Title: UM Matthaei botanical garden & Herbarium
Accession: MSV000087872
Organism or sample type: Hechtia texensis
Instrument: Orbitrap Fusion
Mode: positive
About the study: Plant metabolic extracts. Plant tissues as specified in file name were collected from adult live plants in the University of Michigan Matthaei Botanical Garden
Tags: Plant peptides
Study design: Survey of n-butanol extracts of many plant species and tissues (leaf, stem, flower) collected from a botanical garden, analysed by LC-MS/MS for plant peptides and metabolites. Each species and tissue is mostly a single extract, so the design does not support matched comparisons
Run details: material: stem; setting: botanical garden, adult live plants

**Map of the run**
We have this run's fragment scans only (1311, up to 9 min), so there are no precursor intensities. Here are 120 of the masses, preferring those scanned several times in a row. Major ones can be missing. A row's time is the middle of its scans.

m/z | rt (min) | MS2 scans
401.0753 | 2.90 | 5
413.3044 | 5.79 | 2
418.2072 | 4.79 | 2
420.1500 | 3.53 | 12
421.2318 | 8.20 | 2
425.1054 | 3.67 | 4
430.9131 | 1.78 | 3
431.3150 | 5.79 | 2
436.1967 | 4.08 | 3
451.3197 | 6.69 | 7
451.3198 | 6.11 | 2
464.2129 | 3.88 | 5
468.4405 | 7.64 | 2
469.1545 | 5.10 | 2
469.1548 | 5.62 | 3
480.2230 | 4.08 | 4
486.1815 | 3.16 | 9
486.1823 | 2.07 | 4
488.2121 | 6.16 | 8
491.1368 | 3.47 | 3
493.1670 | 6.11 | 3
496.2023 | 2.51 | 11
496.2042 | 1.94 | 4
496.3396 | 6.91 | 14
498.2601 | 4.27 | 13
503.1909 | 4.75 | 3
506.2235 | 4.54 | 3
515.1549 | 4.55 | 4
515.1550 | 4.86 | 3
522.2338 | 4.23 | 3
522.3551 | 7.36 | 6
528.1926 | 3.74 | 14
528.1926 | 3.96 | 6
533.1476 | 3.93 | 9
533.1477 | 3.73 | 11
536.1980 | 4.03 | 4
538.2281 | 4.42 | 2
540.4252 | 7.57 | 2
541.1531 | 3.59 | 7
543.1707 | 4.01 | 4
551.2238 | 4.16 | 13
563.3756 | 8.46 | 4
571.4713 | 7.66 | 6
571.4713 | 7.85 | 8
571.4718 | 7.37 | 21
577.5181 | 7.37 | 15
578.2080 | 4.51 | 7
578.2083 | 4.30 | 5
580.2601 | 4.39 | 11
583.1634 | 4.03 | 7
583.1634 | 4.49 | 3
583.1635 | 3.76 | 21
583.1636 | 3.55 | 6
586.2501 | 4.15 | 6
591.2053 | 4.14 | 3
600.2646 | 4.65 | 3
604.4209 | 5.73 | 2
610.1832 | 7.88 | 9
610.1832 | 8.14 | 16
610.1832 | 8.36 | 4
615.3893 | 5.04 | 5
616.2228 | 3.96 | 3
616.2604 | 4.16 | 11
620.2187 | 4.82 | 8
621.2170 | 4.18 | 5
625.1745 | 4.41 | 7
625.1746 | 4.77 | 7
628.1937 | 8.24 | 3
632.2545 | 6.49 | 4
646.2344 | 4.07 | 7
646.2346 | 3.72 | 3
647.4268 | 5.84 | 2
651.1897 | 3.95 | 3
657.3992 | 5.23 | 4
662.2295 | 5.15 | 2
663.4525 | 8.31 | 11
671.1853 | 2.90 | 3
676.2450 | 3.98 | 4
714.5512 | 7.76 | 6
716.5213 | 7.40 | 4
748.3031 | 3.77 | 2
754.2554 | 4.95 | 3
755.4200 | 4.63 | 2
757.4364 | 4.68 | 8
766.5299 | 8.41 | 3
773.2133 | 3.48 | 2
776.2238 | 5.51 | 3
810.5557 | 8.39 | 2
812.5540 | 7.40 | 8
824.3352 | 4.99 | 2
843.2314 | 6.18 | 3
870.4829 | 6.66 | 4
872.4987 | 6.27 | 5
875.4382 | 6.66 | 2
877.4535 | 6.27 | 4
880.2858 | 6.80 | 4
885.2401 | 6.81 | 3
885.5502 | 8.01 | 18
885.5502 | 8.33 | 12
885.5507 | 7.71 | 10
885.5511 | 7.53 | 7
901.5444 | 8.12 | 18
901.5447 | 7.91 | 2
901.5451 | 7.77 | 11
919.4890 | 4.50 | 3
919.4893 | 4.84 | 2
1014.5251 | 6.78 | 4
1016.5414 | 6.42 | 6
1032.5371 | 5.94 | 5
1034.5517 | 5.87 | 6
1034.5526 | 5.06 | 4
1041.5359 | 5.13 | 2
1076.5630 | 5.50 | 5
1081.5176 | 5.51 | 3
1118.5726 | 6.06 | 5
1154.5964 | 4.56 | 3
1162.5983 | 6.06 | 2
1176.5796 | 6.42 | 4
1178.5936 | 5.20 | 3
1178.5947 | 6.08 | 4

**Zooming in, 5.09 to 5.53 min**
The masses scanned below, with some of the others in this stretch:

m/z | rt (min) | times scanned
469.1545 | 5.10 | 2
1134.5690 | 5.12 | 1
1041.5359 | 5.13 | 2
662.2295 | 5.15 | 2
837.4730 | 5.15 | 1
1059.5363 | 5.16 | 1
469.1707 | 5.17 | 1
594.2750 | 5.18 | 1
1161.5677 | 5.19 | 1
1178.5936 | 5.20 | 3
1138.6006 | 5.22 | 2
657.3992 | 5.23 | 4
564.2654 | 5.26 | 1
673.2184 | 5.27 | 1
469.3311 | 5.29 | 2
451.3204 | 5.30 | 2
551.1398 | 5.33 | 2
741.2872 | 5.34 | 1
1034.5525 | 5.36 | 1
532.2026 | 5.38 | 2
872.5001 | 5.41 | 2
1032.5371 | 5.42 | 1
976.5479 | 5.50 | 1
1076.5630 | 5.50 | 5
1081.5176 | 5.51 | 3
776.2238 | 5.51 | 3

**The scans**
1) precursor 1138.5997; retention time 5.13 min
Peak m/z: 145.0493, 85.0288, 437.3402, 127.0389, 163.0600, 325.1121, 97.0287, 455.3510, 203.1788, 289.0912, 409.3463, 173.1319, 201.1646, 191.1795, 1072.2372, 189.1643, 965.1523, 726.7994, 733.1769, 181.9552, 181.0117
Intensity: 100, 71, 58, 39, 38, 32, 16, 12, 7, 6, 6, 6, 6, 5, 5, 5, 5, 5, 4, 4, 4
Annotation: Tentatively CC1(C)CCC2(C(=O)OC3OC(CO)C(O)C(O)C3O)C(O)CC3(C)C(=CCC4C5(C)CCC(OC6OC(CO)C(O)C(OC7OC(CO)C(O)C(OC8OC(CO)C(O)C(O)C8O)C7O)C6O)C(C)(C)C5CCC43C)C2C1 or a related isomer (C54H88O24, [M+NH4]+). Class: Prenol lipids.
Peak assignments:
  85.0288: C4H5O2+
  97.0287: C5H5O2+
  127.0389: C6H7O3+
  145.0493: C6H9O4+
  163.0600: C6H11O5+
  173.1319: C13H17+
  189.1643: C14H21+
  191.1795: C14H23+
  201.1646: C15H21+
  203.1788: C15H23+
  289.0912: C12H17O8+
  325.1121: C12H21O10+
  409.3463: C29H45O+
  437.3402: C30H45O2+
  455.3510: C30H47O3+

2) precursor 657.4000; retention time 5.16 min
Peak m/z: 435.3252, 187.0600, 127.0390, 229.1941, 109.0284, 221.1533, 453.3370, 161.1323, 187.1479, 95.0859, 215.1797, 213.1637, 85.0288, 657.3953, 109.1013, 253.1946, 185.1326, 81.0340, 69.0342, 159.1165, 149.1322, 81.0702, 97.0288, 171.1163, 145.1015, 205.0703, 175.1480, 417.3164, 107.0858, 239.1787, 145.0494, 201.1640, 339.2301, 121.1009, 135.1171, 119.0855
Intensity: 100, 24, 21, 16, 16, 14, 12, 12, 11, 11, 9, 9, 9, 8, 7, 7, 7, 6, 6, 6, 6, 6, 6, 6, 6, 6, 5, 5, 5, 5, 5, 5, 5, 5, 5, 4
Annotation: Ion formula probably C38H57O9+.
Peak assignments:
  69.0342: C4H5O+
  81.0340: C5H5O+
  81.0702: C6H9+
  85.0288: C4H5O2+
  95.0859: C7H11+
  97.0288: C5H5O2+
  107.0858: C8H11+
  109.0284: C6H5O2+
  109.1013: C8H13+
  119.0855: C9H11+
  121.1009: C9H13+
  127.0390: C6H7O3+
  135.1171: C10H15+
  145.0494: C6H9O4+
  145.1015: C11H13+
  149.1322: C11H17+
  159.1165: C12H15+
  161.1323: C12H17+
  171.1163: C13H15+
  175.1480: C13H19+
  185.1326: C14H17+
  187.0600: C8H11O5+
  187.1479: C14H19+
  201.1640: C15H21+
  205.0703: C8H13O6+
  213.1637: C16H21+
  215.1797: C16H23+
  221.1533: C14H21O2+
  229.1941: C17H25+
  239.1787: C18H23+
  253.1946: C19H25+
  417.3164: C30H41O+
  435.3252: C30H43O2+
  453.3370: C30H45O3+
  657.3953: C38H57O9+ precursor

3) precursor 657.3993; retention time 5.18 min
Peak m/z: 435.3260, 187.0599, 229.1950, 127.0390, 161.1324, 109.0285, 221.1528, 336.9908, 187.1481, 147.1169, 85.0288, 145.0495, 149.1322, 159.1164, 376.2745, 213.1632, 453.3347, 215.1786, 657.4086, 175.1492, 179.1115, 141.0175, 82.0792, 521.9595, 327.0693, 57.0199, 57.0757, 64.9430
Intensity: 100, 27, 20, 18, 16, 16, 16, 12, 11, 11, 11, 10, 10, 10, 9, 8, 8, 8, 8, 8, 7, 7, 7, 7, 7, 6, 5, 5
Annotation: Ion formula probably C38H57O9+.
Peak assignments:
  85.0288: C4H5O2+
  109.0285: C6H5O2+
  127.0390: C6H7O3+
  141.0175: C6H5O4+
  145.0495: C6H9O4+
  147.1169: C11H15+
  149.1322: C11H17+
  159.1164: C12H15+
  161.1324: C12H17+
  175.1492: C13H19+
  187.0599: C8H11O5+
  187.1481: C14H19+
  213.1632: C16H21+
  215.1786: C16H23+
  221.1528: C14H21O2+
  229.1950: C17H25+
  435.3260: C30H43O2+
  453.3347: C30H45O3+

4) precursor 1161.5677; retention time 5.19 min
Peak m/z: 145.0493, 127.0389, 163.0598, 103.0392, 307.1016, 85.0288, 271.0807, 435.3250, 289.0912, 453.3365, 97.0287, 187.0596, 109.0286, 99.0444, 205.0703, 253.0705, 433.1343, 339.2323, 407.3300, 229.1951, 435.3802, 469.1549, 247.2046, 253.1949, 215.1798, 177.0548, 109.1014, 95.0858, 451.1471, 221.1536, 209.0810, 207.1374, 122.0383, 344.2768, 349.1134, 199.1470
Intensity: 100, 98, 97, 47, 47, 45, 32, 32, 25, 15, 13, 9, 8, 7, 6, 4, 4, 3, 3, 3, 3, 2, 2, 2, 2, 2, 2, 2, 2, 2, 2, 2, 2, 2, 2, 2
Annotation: The ion is C56H89O25+.
Peak assignments:
  85.0288: C4H5O2+
  97.0287: C5H5O2+
  99.0444: C5H7O2+
  103.0392: C4H7O3+
  109.0286: C6H5O2+
  127.0389: C6H7O3+
  145.0493: C6H9O4+
  163.0598: C6H11O5+
  187.0596: C8H11O5+
  205.0703: C8H13O6+
  253.0705: C12H13O6+
  271.0807: C12H15O7+
  289.0912: C12H17O8+
  307.1016: C12H19O9+
  433.1343: C18H25O12+
  435.3250: C30H43O2+
  453.3365: C30H45O3+

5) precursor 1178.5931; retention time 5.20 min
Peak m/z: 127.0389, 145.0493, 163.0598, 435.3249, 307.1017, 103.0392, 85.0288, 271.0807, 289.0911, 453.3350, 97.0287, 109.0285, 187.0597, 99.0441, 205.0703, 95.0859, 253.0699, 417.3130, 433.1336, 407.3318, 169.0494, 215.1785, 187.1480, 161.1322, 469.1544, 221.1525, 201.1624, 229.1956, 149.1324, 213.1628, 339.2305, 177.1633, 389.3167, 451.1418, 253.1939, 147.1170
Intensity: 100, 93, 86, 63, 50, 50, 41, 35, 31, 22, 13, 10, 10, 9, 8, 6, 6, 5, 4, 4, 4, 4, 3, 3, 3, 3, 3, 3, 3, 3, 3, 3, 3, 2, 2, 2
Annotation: Likely formula C56H88O25 ([M+NH4]+, ion C56H92NO25+).
Peak assignments:
  85.0288: C4H5O2+
  95.0859: C7H11+
  97.0287: C5H5O2+
  99.0441: C5H7O2+
  103.0392: C4H7O3+
  109.0285: C6H5O2+
  127.0389: C6H7O3+
  145.0493: C6H9O4+
  163.0598: C6H11O5+
  187.0597: C8H11O5+
  205.0703: C8H13O6+
  253.0699: C12H13O6+
  271.0807: C12H15O7+
  289.0911: C12H17O8+
  307.1017: C12H19O9+
  407.3318: C29H43O+
  433.1336: C18H25O12+
  435.3249: C30H43O2+
  453.3350: C30H45O3+

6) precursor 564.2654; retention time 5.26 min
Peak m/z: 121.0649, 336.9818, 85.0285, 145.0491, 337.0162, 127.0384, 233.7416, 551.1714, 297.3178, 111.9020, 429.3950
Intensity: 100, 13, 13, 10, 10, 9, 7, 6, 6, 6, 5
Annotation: Likely formula C25H38O13 ([M+NH4]+, ion C25H42NO13+).
Peak assignments:
  85.0285: C4H5O2+
  121.0649: C8H9O+
  127.0384: C6H7O3+
  145.0491: C6H9O4+

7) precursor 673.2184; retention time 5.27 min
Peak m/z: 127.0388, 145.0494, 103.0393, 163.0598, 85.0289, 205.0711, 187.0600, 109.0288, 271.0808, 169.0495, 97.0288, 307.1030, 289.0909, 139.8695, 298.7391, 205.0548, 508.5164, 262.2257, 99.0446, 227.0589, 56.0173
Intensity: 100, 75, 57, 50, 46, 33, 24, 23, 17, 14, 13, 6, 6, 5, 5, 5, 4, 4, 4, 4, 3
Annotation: The ion is C26H41O20+.
Peak assignments:
  85.0289: C4H5O2+
  97.0288: C5H5O2+
  103.0393: C4H7O3+
  109.0288: C6H5O2+
  127.0388: C6H7O3+
  145.0494: C6H9O4+
  163.0598: C6H11O5+
  169.0495: C8H9O4+
  187.0600: C8H11O5+
  205.0711: C8H13O6+
  271.0808: C12H15O7+
  289.0909: C12H17O8+
  307.1030: C12H19O9+

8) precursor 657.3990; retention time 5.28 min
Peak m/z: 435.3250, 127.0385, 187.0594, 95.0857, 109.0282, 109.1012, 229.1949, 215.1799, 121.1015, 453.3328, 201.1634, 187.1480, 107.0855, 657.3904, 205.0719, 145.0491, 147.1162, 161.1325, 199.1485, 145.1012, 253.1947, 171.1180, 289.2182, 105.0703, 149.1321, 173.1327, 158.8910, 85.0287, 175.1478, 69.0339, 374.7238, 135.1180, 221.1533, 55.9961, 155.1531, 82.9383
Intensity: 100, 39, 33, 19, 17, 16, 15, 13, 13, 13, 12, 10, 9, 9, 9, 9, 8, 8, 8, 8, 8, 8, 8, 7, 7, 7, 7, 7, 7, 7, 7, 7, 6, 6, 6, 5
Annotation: Ion formula probably C38H57O9+.
Peak assignments:
  69.0339: C4H5O+
  85.0287: C4H5O2+
  95.0857: C7H11+
  105.0703: C8H9+
  107.0855: C8H11+
  109.0282: C6H5O2+
  109.1012: C8H13+
  121.1015: C9H13+
  127.0385: C6H7O3+
  145.0491: C6H9O4+
  145.1012: C11H13+
  147.1162: C11H15+
  149.1321: C11H17+
  161.1325: C12H17+
  173.1327: C13H17+
  175.1478: C13H19+
  187.0594: C8H11O5+
  187.1480: C14H19+
  199.1485: C15H19+
  201.1634: C15H21+
  215.1799: C16H23+
  221.1533: C14H21O2+
  229.1949: C17H25+
  253.1947: C19H25+
  435.3250: C30H43O2+

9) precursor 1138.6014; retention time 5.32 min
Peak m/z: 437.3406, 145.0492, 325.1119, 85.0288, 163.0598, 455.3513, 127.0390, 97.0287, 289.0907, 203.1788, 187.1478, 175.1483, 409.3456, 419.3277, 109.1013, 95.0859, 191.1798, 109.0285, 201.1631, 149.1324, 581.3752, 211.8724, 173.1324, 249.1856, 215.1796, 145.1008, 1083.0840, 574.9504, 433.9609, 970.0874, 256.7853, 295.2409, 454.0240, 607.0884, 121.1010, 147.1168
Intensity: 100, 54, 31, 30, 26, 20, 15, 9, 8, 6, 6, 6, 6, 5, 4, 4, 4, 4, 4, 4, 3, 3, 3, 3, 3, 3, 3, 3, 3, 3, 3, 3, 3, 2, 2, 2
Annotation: Likely formula C54H88O24 ([M+NH4]+, ion C54H92NO24+). Class: Prenol lipids.
Peak assignments:
  85.0288: C4H5O2+
  95.0859: C7H11+
  97.0287: C5H5O2+
  109.0285: C6H5O2+
  109.1013: C8H13+
  127.0390: C6H7O3+
  145.0492: C6H9O4+
  163.0598: C6H11O5+
  175.1483: C13H19+
  187.1478: C14H19+
  191.1798: C14H23+
  203.1788: C15H23+
  289.0907: C12H17O8+
  325.1119: C12H21O10+
  409.3456: C29H45O+
  437.3406: C30H45O2+
  455.3513: C30H47O3+

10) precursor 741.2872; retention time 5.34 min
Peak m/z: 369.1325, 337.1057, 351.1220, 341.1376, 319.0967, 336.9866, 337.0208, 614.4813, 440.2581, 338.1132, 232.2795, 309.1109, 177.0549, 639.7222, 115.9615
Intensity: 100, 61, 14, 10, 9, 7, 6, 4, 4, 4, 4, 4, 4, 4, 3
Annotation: Ranked ion formulas (unconfirmed): C37H45N2O14+, score 0.09. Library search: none.

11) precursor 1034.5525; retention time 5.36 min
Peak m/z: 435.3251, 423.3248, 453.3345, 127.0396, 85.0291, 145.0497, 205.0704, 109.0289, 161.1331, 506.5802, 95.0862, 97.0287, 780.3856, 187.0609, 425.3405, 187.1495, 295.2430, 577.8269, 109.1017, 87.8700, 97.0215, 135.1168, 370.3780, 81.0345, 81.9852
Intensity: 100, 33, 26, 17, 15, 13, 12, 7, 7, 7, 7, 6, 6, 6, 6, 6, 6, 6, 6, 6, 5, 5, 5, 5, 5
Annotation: Ion formula probably C50H84NO21+. Another ion of the same compound would help confirm this.
Peak assignments:
  81.0345: C5H5O+
  85.0291: C4H5O2+
  95.0862: C7H11+
  97.0287: C5H5O2+
  109.0289: C6H5O2+
  109.1017: C8H13+
  127.0396: C6H7O3+
  135.1168: C10H15+
  145.0497: C6H9O4+
  161.1331: C12H17+
  187.0609: C8H11O5+
  205.0704: C8H13O6+
  295.2430: C22H31+
  423.3248: C29H43O2+
  425.3405: C29H45O2+
  435.3251: C30H43O2+
  453.3345: C30H45O3+
  780.3856: C32H62NO20+

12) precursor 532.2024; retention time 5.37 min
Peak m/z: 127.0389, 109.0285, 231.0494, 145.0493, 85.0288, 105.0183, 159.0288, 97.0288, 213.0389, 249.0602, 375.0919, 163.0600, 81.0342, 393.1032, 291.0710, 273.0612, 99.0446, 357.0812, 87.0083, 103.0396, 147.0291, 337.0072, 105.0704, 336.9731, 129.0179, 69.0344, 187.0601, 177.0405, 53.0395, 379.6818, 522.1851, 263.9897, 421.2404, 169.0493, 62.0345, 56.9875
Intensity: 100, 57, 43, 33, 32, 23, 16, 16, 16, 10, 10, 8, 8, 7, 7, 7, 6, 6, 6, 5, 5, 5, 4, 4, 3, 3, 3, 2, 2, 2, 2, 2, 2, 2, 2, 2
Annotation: Likely formula C23H30O13 ([M+NH4]+, ion C23H34NO13+).
Peak assignments:
  81.0342: C5H5O+
  85.0288: C4H5O2+
  87.0083: C3H3O3+
  97.0288: C5H5O2+
  99.0446: C5H7O2+
  103.0396: C4H7O3+
  105.0183: C3H5O4+
  105.0704: C8H9+
  109.0285: C6H5O2+
  127.0389: C6H7O3+
  145.0493: C6H9O4+
  147.0291: C5H7O5+
  159.0288: C6H7O5+
  163.0600: C6H11O5+
  213.0389: C9H9O6+
  231.0494: C9H11O7+
  249.0602: C9H13O8+
  273.0612: C11H13O8+
  291.0710: C11H15O9+
  357.0812: C15H17O10+ loss of C8H17NO3
  375.0919: C15H19O11+ loss of C8H15NO2
  393.1032: C15H21O12+ loss of C8H13NO

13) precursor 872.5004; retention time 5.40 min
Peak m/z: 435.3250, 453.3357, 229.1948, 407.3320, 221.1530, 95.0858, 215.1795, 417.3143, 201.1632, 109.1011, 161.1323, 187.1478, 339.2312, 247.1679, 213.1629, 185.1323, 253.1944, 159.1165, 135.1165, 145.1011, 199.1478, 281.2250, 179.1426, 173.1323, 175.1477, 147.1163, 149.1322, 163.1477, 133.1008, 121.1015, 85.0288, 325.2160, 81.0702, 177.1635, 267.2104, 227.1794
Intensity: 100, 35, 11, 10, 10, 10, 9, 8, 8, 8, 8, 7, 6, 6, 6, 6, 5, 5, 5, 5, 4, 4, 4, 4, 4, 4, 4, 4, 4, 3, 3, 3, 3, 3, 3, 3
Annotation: Likely formula C44H70O16 ([M+NH4]+, ion C44H74NO16+).
Peak assignments:
  95.0858: C7H11+
  109.1011: C8H13+
  135.1165: C10H15+
  145.1011: C11H13+
  159.1165: C12H15+
  161.1323: C12H17+
  173.1323: C13H17+
  175.1477: C13H19+
  179.1426: C12H19O+
  185.1323: C14H17+
  187.1478: C14H19+
  199.1478: C15H19+
  201.1632: C15H21+
  213.1629: C16H21+
  215.1795: C16H23+
  221.1530: C14H21O2+
  229.1948: C17H25+
  253.1944: C19H25+
  339.2312: C23H31O2+
  407.3320: C29H43O+
  417.3143: C30H41O+
  435.3250: C30H43O2+
  453.3357: C30H45O3+

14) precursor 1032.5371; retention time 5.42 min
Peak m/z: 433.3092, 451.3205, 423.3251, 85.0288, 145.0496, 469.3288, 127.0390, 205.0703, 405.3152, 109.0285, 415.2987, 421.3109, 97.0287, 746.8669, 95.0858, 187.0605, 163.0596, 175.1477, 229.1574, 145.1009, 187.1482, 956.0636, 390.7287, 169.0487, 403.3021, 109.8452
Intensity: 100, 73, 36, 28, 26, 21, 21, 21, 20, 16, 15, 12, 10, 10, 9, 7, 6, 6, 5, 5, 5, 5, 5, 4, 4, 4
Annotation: Likely formula C50H78O21 ([M+NH4]+, ion C50H82NO21+).
Peak assignments:
  85.0288: C4H5O2+
  95.0858: C7H11+
  97.0287: C5H5O2+
  109.0285: C6H5O2+
  127.0390: C6H7O3+
  145.0496: C6H9O4+
  145.1009: C11H13+
  163.0596: C6H11O5+
  169.0487: C8H9O4+
  175.1477: C13H19+
  187.0605: C8H11O5+
  187.1482: C14H19+
  205.0703: C8H13O6+
  405.3152: C29H41O+
  415.2987: C30H39O+
  421.3109: C29H41O2+
  423.3251: C29H43O2+
  433.3092: C30H41O2+
  451.3205: C30H43O3+

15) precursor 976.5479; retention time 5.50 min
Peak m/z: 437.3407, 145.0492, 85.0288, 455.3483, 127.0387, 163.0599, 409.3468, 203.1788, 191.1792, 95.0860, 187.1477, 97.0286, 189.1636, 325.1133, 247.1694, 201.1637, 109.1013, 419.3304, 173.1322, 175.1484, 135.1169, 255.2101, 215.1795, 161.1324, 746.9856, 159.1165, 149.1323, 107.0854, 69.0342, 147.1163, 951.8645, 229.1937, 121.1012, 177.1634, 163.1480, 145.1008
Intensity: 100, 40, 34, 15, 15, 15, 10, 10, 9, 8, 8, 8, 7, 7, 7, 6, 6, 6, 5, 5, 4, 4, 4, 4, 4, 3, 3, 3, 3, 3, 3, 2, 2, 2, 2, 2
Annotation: Likely formula C48H78O19 ([M+NH4]+, ion C48H82NO19+). Class: Prenol lipids.
Peak assignments:
  85.0288: C4H5O2+
  95.0860: C7H11+
  97.0286: C5H5O2+
  109.1013: C8H13+
  127.0387: C6H7O3+
  135.1169: C10H15+
  145.0492: C6H9O4+
  163.0599: C6H11O5+
  173.1322: C13H17+
  175.1484: C13H19+
  187.1477: C14H19+
  189.1636: C14H21+
  191.1792: C14H23+
  201.1637: C15H21+
  203.1788: C15H23+
  247.1694: C16H23O2+
  325.1133: C12H21O10+
  409.3468: C29H45O+
  419.3304: C30H43O+
  437.3407: C30H45O2+

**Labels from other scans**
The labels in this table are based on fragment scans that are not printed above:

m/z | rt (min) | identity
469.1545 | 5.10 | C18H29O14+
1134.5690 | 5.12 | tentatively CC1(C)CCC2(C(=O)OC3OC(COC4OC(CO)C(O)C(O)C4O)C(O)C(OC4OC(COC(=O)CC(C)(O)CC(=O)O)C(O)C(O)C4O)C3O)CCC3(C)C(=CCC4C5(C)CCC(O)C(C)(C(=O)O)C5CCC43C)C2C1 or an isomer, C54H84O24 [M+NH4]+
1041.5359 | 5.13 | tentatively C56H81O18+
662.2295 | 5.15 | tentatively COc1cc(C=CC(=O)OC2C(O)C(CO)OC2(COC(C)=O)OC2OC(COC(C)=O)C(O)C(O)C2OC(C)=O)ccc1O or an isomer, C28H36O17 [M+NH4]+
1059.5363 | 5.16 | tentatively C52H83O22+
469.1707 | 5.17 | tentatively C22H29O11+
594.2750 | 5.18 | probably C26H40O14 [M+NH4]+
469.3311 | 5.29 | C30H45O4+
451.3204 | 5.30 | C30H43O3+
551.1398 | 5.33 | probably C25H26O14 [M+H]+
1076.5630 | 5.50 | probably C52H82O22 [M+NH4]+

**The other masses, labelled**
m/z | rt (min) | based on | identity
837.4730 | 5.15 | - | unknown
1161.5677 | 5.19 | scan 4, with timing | probably [M+H]+ of the molecule that gives 1178.5936 (C56H88O25)
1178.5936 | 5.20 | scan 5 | probably C56H88O25 [M+NH4]+
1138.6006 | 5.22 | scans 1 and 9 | tentatively CC1(C)CCC2(C(=O)OC3OC(CO)C(O)C(O)C3O)C(O)CC3(C)C(=CCC4C5(C)CCC(OC6OC(CO)C(O)C(OC7OC(CO)C(O)C(OC8OC(CO)C(O)C(O)C8O)C7O)C6O)C(C)(C)C5CCC43C)C2C1 or an isomer, C54H88O24 [M+NH4]+
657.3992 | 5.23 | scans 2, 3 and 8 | tentatively C38H57O9+
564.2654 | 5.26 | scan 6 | probably C25H38O13 [M+NH4]+
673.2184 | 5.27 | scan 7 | C26H41O20+
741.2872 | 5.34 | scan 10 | unknown
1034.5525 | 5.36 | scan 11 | tentatively C50H84NO21+
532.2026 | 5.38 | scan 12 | probably C23H30O13 [M+NH4]+
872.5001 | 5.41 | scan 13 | probably C44H70O16 [M+NH4]+
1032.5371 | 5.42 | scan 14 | probably C50H78O21 [M+NH4]+
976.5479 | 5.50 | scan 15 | probably C48H78O19 [M+NH4]+
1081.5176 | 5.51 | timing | probably [M+Na]+ of the molecule that gives 1076.5630 (C52H82O22)
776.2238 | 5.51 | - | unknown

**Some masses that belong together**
- At 5.20 min, 2 masses probably come from one molecule, C56H88O25: 1178.5936 [M+NH4]+ and 1161.5677 [M+H]+.
- At 5.50 min, 2 masses probably come from one molecule, C52H82O22: 1076.5630 [M+NH4]+ and 1081.5176 [M+Na]+.